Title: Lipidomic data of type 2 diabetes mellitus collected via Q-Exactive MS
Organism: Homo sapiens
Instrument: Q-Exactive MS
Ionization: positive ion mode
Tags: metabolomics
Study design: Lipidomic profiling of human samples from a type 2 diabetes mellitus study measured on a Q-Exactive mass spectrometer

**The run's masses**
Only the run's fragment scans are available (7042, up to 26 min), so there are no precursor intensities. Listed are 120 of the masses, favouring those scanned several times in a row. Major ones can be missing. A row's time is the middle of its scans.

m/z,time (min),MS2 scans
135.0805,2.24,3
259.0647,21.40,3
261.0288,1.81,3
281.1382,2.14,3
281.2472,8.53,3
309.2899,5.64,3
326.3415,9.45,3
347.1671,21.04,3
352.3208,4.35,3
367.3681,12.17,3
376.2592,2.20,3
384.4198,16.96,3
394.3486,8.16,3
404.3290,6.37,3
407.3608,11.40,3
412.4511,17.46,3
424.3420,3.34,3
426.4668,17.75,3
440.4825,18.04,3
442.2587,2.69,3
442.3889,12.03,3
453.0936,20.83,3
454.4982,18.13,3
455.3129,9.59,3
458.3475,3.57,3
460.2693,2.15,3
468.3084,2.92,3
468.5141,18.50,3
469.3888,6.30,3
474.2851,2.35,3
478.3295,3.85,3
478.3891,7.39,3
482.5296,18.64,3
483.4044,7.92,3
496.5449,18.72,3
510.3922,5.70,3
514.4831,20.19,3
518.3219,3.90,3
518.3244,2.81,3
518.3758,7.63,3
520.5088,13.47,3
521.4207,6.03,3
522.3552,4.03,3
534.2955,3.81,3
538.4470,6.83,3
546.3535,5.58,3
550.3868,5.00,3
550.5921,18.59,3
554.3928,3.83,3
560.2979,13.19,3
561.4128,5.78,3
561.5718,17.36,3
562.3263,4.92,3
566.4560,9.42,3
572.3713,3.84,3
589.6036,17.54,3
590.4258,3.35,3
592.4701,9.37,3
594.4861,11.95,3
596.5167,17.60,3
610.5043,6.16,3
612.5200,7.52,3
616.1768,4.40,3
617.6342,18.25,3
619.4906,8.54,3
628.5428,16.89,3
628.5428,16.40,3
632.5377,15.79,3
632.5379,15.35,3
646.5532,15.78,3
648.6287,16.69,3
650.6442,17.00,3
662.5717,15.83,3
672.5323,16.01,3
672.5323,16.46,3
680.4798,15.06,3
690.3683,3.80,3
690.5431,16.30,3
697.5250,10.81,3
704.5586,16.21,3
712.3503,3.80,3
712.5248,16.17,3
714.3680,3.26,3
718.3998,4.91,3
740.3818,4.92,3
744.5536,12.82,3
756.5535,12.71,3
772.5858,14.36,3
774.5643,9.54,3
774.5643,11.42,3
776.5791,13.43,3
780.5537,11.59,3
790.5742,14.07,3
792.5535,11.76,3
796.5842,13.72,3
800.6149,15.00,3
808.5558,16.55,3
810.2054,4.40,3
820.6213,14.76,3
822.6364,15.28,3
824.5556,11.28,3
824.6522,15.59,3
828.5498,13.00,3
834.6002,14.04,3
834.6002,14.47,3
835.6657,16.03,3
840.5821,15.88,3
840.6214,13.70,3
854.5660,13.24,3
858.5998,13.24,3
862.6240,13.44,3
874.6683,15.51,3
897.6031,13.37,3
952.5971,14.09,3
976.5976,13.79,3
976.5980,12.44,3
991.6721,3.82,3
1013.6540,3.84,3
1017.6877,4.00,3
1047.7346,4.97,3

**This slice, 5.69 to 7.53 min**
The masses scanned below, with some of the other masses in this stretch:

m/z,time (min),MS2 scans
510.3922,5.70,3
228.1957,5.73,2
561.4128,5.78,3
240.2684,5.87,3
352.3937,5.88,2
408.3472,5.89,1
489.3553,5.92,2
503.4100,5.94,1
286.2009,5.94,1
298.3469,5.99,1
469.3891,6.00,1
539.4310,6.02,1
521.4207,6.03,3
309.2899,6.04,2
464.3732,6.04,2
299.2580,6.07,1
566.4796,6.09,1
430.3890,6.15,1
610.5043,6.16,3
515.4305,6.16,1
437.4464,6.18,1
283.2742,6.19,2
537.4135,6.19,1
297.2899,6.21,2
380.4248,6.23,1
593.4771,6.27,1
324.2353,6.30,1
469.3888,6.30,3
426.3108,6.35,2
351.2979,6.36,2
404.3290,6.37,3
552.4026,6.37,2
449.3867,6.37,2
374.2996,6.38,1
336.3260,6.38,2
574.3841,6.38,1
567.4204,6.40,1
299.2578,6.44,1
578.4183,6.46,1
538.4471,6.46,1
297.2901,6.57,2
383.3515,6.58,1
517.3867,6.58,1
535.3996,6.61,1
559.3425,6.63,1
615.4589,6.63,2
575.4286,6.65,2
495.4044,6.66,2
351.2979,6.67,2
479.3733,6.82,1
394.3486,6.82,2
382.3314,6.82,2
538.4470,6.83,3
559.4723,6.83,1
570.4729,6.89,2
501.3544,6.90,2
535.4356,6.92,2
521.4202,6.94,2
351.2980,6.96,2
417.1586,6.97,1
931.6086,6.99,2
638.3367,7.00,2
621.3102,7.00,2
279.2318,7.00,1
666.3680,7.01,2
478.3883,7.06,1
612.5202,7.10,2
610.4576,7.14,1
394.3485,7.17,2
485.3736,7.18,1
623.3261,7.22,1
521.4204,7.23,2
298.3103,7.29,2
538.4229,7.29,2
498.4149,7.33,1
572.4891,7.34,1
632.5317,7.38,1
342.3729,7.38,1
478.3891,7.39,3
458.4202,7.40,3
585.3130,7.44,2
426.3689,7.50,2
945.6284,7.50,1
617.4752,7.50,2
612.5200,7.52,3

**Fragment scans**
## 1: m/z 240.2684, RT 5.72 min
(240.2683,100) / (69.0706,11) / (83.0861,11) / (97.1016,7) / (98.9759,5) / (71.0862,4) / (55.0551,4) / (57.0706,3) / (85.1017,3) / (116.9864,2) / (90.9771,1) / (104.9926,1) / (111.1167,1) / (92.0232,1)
Ion formula C16H34N+; adduct and structure open.
Assigned peaks:
- 55.0551 C4H7+ loss of C12H27N
- 57.0706 C4H9+ loss of C12H25N
- 69.0706 C5H9+ loss of C11H25N
- 71.0862 C5H11+ loss of C11H23N
- 83.0861 C6H11+ loss of C10H23N
- 85.1017 C6H13+ loss of C10H21N
- 97.1016 C7H13+ loss of C9H21N
- 111.1167 C8H15+ loss of C8H19N
- 240.2683 precursor

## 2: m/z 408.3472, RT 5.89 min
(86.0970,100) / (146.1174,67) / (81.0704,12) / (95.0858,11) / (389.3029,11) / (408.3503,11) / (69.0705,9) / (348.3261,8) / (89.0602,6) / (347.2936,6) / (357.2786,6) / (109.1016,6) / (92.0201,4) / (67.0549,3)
Likely formula C25H45NO3 ([M+H]+, ion C25H46NO3+). Class: Carboxylic acids and derivatives.
Assigned peaks:
- 69.0705 C5H9+
- 81.0704 C6H9+
- 86.0970 C5H12N+
- 95.0858 C7H11+
- 109.1016 C8H13+
- 146.1174 C7H16NO2+
- 348.3261 C23H42NO+ loss of C2H4O2
- 408.3503 precursor

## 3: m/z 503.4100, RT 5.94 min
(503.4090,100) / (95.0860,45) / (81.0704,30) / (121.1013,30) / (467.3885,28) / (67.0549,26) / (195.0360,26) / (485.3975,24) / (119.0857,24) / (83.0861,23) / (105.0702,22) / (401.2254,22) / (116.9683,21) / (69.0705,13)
Best ion formula, uncertain: C32H55O4+.
Assigned peaks:
- 67.0549 C5H7+
- 69.0705 C5H9+
- 81.0704 C6H9+
- 83.0861 C6H11+
- 95.0860 C7H11+
- 105.0702 C8H9+
- 119.0857 C9H11+
- 121.1013 C9H13+
- 467.3885 C32H51O2+ loss of 2 H2O
- 503.4090 precursor

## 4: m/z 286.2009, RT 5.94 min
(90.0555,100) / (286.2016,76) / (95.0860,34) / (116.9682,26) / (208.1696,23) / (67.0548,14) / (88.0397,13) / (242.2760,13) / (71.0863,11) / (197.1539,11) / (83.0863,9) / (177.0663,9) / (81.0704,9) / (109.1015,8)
Ion formula C15H28NO4+; adduct and structure open. Class: Carboxylic acids and derivatives.
Assigned peaks:
- 67.0548 C5H7+
- 71.0863 C5H11+
- 81.0704 C6H9+
- 83.0863 C6H11+
- 88.0397 C3H6NO2+ loss of C12H22O2
- 90.0555 C3H8NO2+ loss of C12H20O2
- 95.0860 C7H11+ loss of C8H17NO4
- 109.1015 C8H13+ loss of C7H15NO4
- 197.1539 C12H21O2+ loss of C3H7NO2
- 208.1696 C13H22NO+ loss of C2H6O3
- 286.2016 precursor

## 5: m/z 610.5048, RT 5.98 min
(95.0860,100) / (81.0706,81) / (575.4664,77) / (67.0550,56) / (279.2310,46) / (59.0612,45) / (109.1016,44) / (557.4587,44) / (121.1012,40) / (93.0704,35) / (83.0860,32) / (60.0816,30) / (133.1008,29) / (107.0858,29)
Ion formula C36H68NO6+; adduct and structure open.
Assigned peaks:
- 67.0550 C5H7+
- 81.0706 C6H9+
- 83.0860 C6H11+
- 93.0704 C7H9+
- 95.0860 C7H11+
- 107.0858 C8H11+
- 109.1016 C8H13+
- 121.1012 C9H13+
- 133.1008 C10H13+
- 557.4587 C36H61O4+ loss of 2 H2O + NH3

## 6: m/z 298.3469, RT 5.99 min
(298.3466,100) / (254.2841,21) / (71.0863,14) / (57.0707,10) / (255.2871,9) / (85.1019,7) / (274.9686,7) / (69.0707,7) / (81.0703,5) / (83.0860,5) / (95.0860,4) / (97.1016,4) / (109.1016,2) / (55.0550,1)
Ion formula C20H44N+; adduct and structure open.
Assigned peaks:
- 55.0550 C4H7+
- 57.0707 C4H9+
- 69.0707 C5H9+
- 71.0863 C5H11+
- 83.0860 C6H11+
- 85.1019 C6H13+
- 97.1016 C7H13+
- 254.2841 C17H36N+ loss of C3H8
- 298.3466 precursor

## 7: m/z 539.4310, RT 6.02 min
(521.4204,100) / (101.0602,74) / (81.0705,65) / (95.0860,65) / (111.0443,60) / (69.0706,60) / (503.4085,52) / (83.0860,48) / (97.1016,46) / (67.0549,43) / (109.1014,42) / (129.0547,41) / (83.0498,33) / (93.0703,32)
C32H59O6+ fits the precursor's mass; [M+H]+ of C32H58O6. Structure not assigned.
Assigned peaks:
- 67.0549 C5H7+
- 69.0706 C5H9+
- 81.0705 C6H9+
- 83.0498 C5H7O+
- 83.0860 C6H11+
- 93.0703 C7H9+
- 95.0860 C7H11+
- 97.1016 C7H13+
- 101.0602 C5H9O2+
- 109.1014 C8H13+
- 111.0443 C6H7O2+
- 129.0547 C6H9O3+
- 521.4204 C32H57O5+ loss of H2O

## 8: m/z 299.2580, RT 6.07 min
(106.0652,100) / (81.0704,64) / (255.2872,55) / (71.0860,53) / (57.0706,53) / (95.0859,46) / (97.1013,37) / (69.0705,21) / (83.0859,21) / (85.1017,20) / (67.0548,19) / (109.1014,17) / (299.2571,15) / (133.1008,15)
Ion formula C18H35O3+; adduct and structure open.
Structure candidates, most likely first:
- FA 18:1+1O, CCCCCCCCC1OC1CCCCCCCC(=O)O as [M+H]+ 0.25
- 9,10-Dihydroxystearic acid, CCCCCCCCC(O)C(O)CCCCCCCC(=O)O as [M+H-H2O]+ 0.05
- something else 0.70
Assigned peaks:
- 57.0706 C4H9+
- 67.0548 C5H7+
- 69.0705 C5H9+
- 71.0860 C5H11+
- 81.0704 C6H9+
- 83.0859 C6H11+
- 85.1017 C6H13+
- 95.0859 C7H11+
- 97.1013 C7H13+
- 109.1014 C8H13+ loss of C10H22O3
- 133.1008 C10H13+
- 299.2571 precursor

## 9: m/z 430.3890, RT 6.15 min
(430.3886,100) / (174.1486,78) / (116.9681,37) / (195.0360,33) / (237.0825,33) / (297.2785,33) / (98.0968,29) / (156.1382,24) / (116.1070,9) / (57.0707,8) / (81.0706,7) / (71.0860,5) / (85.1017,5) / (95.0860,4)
Likely formula C25H51NO4 ([M+H]+, ion C25H52NO4+). Class: Fatty Acyls.
Structure candidates for C25H51NO4 [M+H]+, most likely first:
- CCCCCCCCCCCCCCCC(=O)OC(C)CN(CC(C)O)CC(C)O (in silico) 0.19
- something else 0.81
Assigned peaks:
- 57.0707 C4H9+
- 71.0860 C5H11+
- 81.0706 C6H9+
- 85.1017 C6H13+
- 95.0860 C7H11+
- 98.0968 C6H12N+
- 116.1070 C6H14NO+
- 156.1382 C9H18NO+
- 174.1486 C9H20NO2+
- 430.3886 precursor

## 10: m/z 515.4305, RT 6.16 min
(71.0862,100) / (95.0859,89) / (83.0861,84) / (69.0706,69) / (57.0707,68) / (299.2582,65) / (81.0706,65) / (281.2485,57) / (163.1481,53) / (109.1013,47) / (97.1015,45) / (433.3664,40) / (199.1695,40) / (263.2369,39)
Best ion formula, uncertain: C30H59O6+.
Assigned peaks:
- 57.0707 C4H9+
- 69.0706 C5H9+
- 71.0862 C5H11+
- 81.0706 C6H9+
- 83.0861 C6H11+
- 95.0859 C7H11+
- 97.1015 C7H13+
- 109.1013 C8H13+
- 163.1481 C12H19+
- 199.1695 C12H23O2+
- 263.2369 C18H31O+
- 281.2485 C18H33O2+
- 299.2582 C18H35O3+

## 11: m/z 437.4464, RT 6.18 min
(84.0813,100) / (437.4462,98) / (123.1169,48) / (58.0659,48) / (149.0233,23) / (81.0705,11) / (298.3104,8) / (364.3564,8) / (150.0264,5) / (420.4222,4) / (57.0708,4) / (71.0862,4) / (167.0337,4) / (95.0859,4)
Likely formula C28H56N2O ([M+H]+, ion C28H57N2O+).
Structure candidates for C28H56N2O [M+H]+, most likely first:
- CCCCCCCCCCCCCCCCCCC(=O)NC1CC(C)(C)NC(C)(C)C1 (in silico) 0.19
- something else 0.81
Assigned peaks:
- 57.0708 C4H9+
- 58.0659 C3H8N+
- 71.0862 C5H11+
- 81.0705 C6H9+
- 84.0813 C5H10N+
- 123.1169 C9H15+
- 298.3104 C19H40NO+ loss of C9H17N
- 420.4222 C28H54NO+ loss of NH3
- 437.4462 precursor

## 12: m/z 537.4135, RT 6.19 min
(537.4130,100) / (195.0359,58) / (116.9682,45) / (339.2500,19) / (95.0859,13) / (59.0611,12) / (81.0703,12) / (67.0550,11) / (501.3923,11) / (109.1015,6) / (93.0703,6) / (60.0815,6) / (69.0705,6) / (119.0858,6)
Fragments with one fitting formula: 119.0858 C9H11+, 109.1015 C8H13+, 95.0859 C7H11+, 93.0703 C7H9+, 81.0703 C6H9+, 69.0705 C5H9+, 60.0815 C3H10N+, 59.0611 C2H7N2+. Formula: undetermined. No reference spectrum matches.

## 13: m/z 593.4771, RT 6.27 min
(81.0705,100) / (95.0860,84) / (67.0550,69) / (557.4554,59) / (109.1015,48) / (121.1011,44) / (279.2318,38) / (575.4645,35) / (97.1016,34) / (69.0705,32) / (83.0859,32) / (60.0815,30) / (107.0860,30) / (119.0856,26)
Best ion formula, uncertain: C36H65O6+.
Assigned peaks:
- 67.0550 C5H7+
- 69.0705 C5H9+
- 81.0705 C6H9+
- 83.0859 C6H11+
- 95.0860 C7H11+
- 97.1016 C7H13+
- 107.0860 C8H11+
- 109.1015 C8H13+
- 119.0856 C9H11+
- 121.1011 C9H13+
- 279.2318 C18H31O2+

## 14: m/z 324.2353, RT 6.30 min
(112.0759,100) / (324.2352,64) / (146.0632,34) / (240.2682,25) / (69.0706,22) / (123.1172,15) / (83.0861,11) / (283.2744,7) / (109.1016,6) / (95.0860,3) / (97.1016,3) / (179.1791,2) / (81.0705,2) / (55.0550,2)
Best ion formula, uncertain: C19H34NOS+.
Assigned peaks:
- 69.0706 C5H9+
- 83.0861 C6H11+
- 109.1016 C8H13+
- 112.0759 C6H10NO+
- 123.1172 C9H15+
- 146.0632 C6H12NOS+ loss of C13H22
- 324.2352 precursor

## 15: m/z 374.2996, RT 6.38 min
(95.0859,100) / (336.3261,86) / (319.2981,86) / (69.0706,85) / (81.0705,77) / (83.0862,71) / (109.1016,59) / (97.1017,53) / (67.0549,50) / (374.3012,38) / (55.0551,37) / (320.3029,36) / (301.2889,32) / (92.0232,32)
Fragments with one fitting formula: 109.1016 C8H13+, 97.1017 C7H13+, 95.0859 C7H11+, 83.0862 C6H11+, 81.0705 C6H9+, 67.0549 C5H7+. Formula: undetermined. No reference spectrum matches.

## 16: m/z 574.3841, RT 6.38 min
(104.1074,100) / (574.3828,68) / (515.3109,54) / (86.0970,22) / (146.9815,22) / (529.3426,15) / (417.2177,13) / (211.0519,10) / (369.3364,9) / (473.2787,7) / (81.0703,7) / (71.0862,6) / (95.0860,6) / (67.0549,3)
Likely formula C28H58NO7P ([M+Na]+, ion C28H58NNaO7P+). Class: Glycerophospholipids.
Assigned peaks:
- 71.0862 C5H11+
- 81.0703 C6H9+
- 86.0970 C5H12N+
- 95.0860 C7H11+
- 104.1074 C5H14NO+
- 146.9815 C2H5NaO4P+
- 369.3364 C23H45O3+
- 515.3109 C25H49NaO7P+ loss of C3H9N
- 574.3828 precursor

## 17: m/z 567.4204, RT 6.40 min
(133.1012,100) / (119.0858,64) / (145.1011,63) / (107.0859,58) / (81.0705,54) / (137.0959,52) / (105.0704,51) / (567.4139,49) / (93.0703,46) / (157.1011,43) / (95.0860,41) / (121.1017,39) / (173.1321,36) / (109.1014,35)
Likely formula C40H54O2 ([M+H]+, ion C40H55O2+). Class: Prenol lipids.
Structure candidates for C40H54O2 [M+H]+, most likely first:
- Diatoxanthin, CC(C#CC1=C(C)CC(O)CC1(C)C)=CC=CC(C)=CC=CC=C(C)C=CC=C(C)C=CC1=C(C)CC(O)CC1(C)C 0.11
- something else 0.89
Assigned peaks:
- 81.0705 C6H9+
- 93.0703 C7H9+
- 95.0860 C7H11+
- 105.0704 C8H9+
- 107.0859 C8H11+
- 109.1014 C8H13+
- 119.0858 C9H11+
- 121.1017 C9H13+
- 133.1012 C10H13+
- 137.0959 C9H13O+
- 145.1011 C11H13+
- 157.1011 C12H13+
- 173.1321 C13H17+

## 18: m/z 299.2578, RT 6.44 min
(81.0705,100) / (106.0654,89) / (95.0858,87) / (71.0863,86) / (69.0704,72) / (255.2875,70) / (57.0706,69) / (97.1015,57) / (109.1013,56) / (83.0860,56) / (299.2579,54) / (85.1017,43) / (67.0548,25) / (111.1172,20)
Ion formula C18H35O3+; adduct and structure open.
Structure candidates, most likely first:
- FA 18:1+1O, CCCCCCCCC1OC1CCCCCCCC(=O)O as [M+H]+ 0.25
- 9,10-Dihydroxystearic acid, CCCCCCCCC(O)C(O)CCCCCCCC(=O)O as [M+H-H2O]+ 0.05
- something else 0.70
Assigned peaks:
- 57.0706 C4H9+
- 67.0548 C5H7+
- 69.0704 C5H9+
- 71.0863 C5H11+
- 81.0705 C6H9+
- 83.0860 C6H11+
- 85.1017 C6H13+
- 95.0858 C7H11+
- 97.1015 C7H13+
- 109.1013 C8H13+ loss of C10H22O3
- 111.1172 C8H15+ loss of C10H20O3
- 299.2579 precursor

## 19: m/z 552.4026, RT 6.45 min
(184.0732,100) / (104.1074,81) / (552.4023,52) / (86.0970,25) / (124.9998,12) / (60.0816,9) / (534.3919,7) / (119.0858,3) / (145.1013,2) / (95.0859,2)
Comes out with scan 16, and together they fit one molecule, C28H58NO7P, as [M+Na]+ there and [M+H]+ here. LPC 20:0, C28H58NO7P, [M+H]+; lysophosphatidylcholine by its class-specific fragments.
Assigned peaks:
- 60.0816 C3H10N+
- 86.0970 C5H12N+
- 104.1074 C5H14NO+
- 124.9998 C2H6O4P+
- 184.0732 C5H15NO4P+
- 534.3919 C28H57NO6P+ loss of H2O
- 552.4023 precursor

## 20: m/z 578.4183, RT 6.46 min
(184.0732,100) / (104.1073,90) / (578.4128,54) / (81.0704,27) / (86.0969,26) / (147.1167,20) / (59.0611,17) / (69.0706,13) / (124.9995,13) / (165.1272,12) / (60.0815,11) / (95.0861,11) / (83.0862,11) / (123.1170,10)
lysophosphatidylcholine; LPC 22:1; C30H60NO7P; [M+H]+.
Assigned peaks:
- 60.0815 C3H10N+
- 69.0706 C5H9+
- 81.0704 C6H9+
- 83.0862 C6H11+
- 86.0969 C5H12N+
- 95.0861 C7H11+
- 104.1073 C5H14NO+
- 123.1170 C9H15+
- 124.9995 C2H6O4P+
- 147.1167 C11H15+
- 165.1272 C11H17O+
- 184.0732 C5H15NO4P+

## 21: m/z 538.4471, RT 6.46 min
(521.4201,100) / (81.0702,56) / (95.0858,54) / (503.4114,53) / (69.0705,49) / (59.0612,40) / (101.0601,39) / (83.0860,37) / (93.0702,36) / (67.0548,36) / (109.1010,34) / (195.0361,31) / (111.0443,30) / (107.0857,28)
Formula only (level 4): ion C32H60NO5+; adduct uncertain.
Assigned peaks:
- 67.0548 C5H7+
- 69.0705 C5H9+
- 81.0702 C6H9+
- 83.0860 C6H11+
- 93.0702 C7H9+
- 95.0858 C7H11+
- 101.0601 C5H9O2+
- 107.0857 C8H11+
- 109.1010 C8H13+
- 111.0443 C6H7O2+
- 503.4114 C32H55O4+ loss of H2O + NH3
- 521.4201 C32H57O5+ loss of NH3

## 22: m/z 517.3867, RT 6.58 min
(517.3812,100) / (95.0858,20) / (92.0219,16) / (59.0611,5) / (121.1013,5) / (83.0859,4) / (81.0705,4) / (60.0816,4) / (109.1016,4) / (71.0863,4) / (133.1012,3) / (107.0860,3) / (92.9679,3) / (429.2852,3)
Fragments with one fitting formula: 133.1012 C10H13+, 121.1013 C9H13+, 109.1016 C8H13+, 107.0860 C8H11+, 95.0858 C7H11+, 83.0859 C6H11+, 81.0705 C6H9+, 59.0611 C2H7N2+. Formula: undetermined. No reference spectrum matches.

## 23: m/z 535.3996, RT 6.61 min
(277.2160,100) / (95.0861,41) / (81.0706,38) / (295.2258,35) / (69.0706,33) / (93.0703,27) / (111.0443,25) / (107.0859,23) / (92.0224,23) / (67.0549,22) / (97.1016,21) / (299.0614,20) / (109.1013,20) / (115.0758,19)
Best ion formula, uncertain: C32H55O6+.
Assigned peaks:
- 67.0549 C5H7+
- 69.0706 C5H9+
- 81.0706 C6H9+
- 93.0703 C7H9+
- 95.0861 C7H11+
- 97.1016 C7H13+
- 107.0859 C8H11+
- 109.1013 C8H13+
- 111.0443 C6H7O2+
- 115.0758 C6H11O2+

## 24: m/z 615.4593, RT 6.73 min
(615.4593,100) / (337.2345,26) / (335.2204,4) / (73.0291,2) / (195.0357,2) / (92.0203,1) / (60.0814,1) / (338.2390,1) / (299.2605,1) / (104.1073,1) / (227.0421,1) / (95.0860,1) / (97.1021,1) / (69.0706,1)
Best ion formula, uncertain: C36H64NaO6+.

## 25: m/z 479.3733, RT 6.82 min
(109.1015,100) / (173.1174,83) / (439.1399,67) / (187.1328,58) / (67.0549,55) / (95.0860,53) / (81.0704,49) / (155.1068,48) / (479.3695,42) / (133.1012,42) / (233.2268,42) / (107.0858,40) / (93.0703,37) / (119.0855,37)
Best ion formula, uncertain: C29H51O5+.
Assigned peaks:
- 67.0549 C5H7+
- 81.0704 C6H9+
- 93.0703 C7H9+
- 95.0860 C7H11+
- 107.0858 C8H11+
- 109.1015 C8H13+
- 119.0855 C9H11+
- 133.1012 C10H13+
- 155.1068 C9H15O2+
- 173.1174 C9H17O3+
- 187.1328 C10H19O3+
- 233.2268 C17H29+
- 479.3695 precursor

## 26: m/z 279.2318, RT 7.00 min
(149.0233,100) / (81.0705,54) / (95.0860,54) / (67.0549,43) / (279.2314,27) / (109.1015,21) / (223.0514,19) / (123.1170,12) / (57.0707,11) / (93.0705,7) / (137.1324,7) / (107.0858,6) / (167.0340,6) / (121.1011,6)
Ion formula C18H31O2+; adduct and structure open. Class: Fatty Acyls.
Assigned peaks:
- 57.0707 C4H9+
- 67.0549 C5H7+
- 81.0705 C6H9+ loss of C12H22O2
- 93.0705 C7H9+ loss of C11H22O2
- 95.0860 C7H11+ loss of C11H20O2
- 107.0858 C8H11+ loss of C10H20O2
- 109.1015 C8H13+ loss of C10H18O2
- 121.1011 C9H13+ loss of C9H18O2
- 123.1170 C9H15+ loss of C9H16O2
- 137.1324 C10H17+ loss of C8H14O2
- 279.2314 precursor

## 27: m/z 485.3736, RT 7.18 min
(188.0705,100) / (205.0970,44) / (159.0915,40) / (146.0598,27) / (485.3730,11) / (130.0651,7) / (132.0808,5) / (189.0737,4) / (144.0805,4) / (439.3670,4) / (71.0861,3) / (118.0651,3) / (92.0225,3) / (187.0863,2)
[M+H]+ of C30H48N2O3; a weak lead is 3-(1H-indol-3-yl)-2-(nonadecanoylamino)propanoic acid, CCCCCCCCCCCCCCCCCCC(=O)NC(Cc1c[nH]c2ccccc12)C(=O)O or something close to it. This structure is predicted, not taken from a compound database. Class: Carboxylic acids and derivatives.
Assigned peaks:
- 130.0651 C9H8N+
- 132.0808 C9H10N+
- 146.0598 C9H8NO+
- 159.0915 C10H11N2+
- 188.0705 C11H10NO2+
- 205.0970 C11H13N2O2+
- 485.3730 precursor

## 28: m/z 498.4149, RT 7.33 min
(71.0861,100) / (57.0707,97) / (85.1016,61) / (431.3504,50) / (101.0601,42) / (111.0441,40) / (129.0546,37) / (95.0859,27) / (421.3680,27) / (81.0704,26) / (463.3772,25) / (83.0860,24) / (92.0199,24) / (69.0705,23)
Fragments with one fitting formula: 129.0546 C6H9O3+, 111.0441 C6H7O2+, 101.0601 C5H9O2+, 95.0859 C7H11+, 85.1016 C6H13+, 83.0860 C6H11+, 81.0704 C6H9+, 71.0861 C5H11+, 69.0705 C5H9+. Formula: undetermined. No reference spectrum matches.

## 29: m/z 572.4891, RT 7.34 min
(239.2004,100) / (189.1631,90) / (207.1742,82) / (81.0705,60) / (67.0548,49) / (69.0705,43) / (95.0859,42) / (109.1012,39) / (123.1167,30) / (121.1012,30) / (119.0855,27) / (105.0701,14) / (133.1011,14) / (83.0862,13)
Fragments with one fitting formula: 133.1011 C10H13+, 121.1012 C9H13+, 119.0855 C9H11+, 109.1012 C8H13+, 105.0701 C8H9+, 95.0859 C7H11+, 83.0862 C6H11+, 81.0705 C6H9+, 69.0705 C5H9+, 67.0548 C5H7+. Formula: undetermined. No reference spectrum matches.

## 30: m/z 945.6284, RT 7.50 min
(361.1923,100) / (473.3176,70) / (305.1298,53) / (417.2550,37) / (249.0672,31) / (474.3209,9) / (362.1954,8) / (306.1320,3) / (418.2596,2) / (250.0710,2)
Best ion formula, uncertain: C58H91O6P2+. Another ion of the same compound would help confirm this.
Assigned peaks:
- 361.1923 C14H35O6P2+
- 417.2550 C18H43O6P2+
- 473.3176 C22H51O6P2+

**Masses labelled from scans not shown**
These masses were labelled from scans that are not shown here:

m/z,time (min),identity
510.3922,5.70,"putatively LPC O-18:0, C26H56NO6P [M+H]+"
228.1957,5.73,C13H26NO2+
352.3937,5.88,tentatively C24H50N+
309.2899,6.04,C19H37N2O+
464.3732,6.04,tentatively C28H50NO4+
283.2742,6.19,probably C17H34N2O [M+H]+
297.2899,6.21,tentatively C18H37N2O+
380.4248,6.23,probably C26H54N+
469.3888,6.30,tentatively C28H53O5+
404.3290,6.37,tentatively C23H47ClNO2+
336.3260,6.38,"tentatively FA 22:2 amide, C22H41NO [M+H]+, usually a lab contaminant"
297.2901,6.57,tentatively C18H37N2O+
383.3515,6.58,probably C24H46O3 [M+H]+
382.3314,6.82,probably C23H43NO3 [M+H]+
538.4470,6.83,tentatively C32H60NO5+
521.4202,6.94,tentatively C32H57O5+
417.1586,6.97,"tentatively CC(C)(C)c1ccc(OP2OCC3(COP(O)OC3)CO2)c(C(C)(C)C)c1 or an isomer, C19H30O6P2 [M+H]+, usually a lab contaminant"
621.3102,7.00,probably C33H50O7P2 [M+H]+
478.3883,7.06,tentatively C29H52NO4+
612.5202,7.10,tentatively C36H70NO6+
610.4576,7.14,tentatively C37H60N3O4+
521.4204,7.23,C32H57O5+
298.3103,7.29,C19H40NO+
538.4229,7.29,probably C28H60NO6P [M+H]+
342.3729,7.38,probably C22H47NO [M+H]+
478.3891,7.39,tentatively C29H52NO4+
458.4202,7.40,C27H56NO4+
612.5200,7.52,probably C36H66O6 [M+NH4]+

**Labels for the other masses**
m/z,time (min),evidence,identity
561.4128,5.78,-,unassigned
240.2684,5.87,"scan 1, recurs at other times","C16H34N+ (perhaps background, or a peak's tail)"
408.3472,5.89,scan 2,probably C25H45NO3 [M+H]+
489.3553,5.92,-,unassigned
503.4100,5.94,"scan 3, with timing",probably [M+H-2H2O]+ of the molecule that gives 539.4310 (C32H58O6)
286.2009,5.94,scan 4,C15H28NO4+
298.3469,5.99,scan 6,C20H44N+
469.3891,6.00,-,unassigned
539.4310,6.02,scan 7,probably C32H58O6 [M+H]+
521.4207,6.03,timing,probably [M+H-H2O]+ of the molecule that gives 539.4310 (C32H58O6)
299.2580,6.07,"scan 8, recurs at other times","C18H35O3+ (perhaps background, or a peak's tail)"
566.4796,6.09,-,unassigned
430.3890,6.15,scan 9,probably C25H51NO4 [M+H]+
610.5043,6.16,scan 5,C36H68NO6+
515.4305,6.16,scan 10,tentatively C30H59O6+
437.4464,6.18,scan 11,probably C28H56N2O [M+H]+
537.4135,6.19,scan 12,unassigned
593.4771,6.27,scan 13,tentatively C36H65O6+
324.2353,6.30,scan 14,tentatively C19H34NOS+
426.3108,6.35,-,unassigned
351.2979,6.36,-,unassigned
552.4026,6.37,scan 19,"LPC 20:0, C28H58NO7P [M+H]+"
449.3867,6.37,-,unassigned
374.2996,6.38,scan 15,unassigned
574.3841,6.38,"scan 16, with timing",probably [M+Na]+ of the molecule that gives 552.4026 (LPC 20:0)
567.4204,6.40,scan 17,probably C40H54O2 [M+H]+
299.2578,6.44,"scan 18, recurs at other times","C18H35O3+ (perhaps background, or a peak's tail)"
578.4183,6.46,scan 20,"LPC 22:1, C30H60NO7P [M+H]+"
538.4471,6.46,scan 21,C32H60NO5+
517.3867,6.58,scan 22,unassigned
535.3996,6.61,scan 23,tentatively C32H55O6+
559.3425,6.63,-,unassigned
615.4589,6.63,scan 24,tentatively C36H64NaO6+
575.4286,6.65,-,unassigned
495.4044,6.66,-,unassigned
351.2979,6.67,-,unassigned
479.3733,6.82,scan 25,tentatively C29H51O5+
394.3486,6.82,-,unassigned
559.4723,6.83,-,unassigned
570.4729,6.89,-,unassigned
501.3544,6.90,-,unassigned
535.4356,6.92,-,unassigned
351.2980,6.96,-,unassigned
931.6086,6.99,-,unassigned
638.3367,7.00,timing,probably [M+NH4]+ of the molecule that gives 621.3102 (C33H50O7P2)
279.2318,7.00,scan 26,C18H31O2+
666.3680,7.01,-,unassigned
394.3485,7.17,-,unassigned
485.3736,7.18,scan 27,"tentatively 3-(1H-indol-3-yl)-2-(nonadecanoylamino)propanoic acid or an isomer, C30H48N2O3 [M+H]+"
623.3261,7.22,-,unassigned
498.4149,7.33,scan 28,unassigned
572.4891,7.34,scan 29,unassigned
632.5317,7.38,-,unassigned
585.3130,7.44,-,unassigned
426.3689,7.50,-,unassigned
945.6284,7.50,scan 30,tentatively C58H91O6P2+
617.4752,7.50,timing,probably [M+Na]+ of the molecule that gives 612.5200 (C36H66O6)

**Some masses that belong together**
- At 6.02 min, 3 masses probably come from one molecule, C32H58O6: 539.4310 [M+H]+, 521.4207 [M+H-H2O]+ and 503.4100 [M+H-2H2O]+.
- At 6.37 min, 2 masses probably come from one molecule, LPC 20:0 (C28H58NO7P): 552.4026 [M+H]+ and 574.3841 [M+Na]+.
- At 7.00 min, 2 masses probably come from one molecule, C33H50O7P2: 621.3102 [M+H]+ and 638.3367 [M+NH4]+.
- At 7.52 min, 2 masses probably come from one molecule, C36H66O6: 612.5200 [M+NH4]+ and 617.4752 [M+Na]+.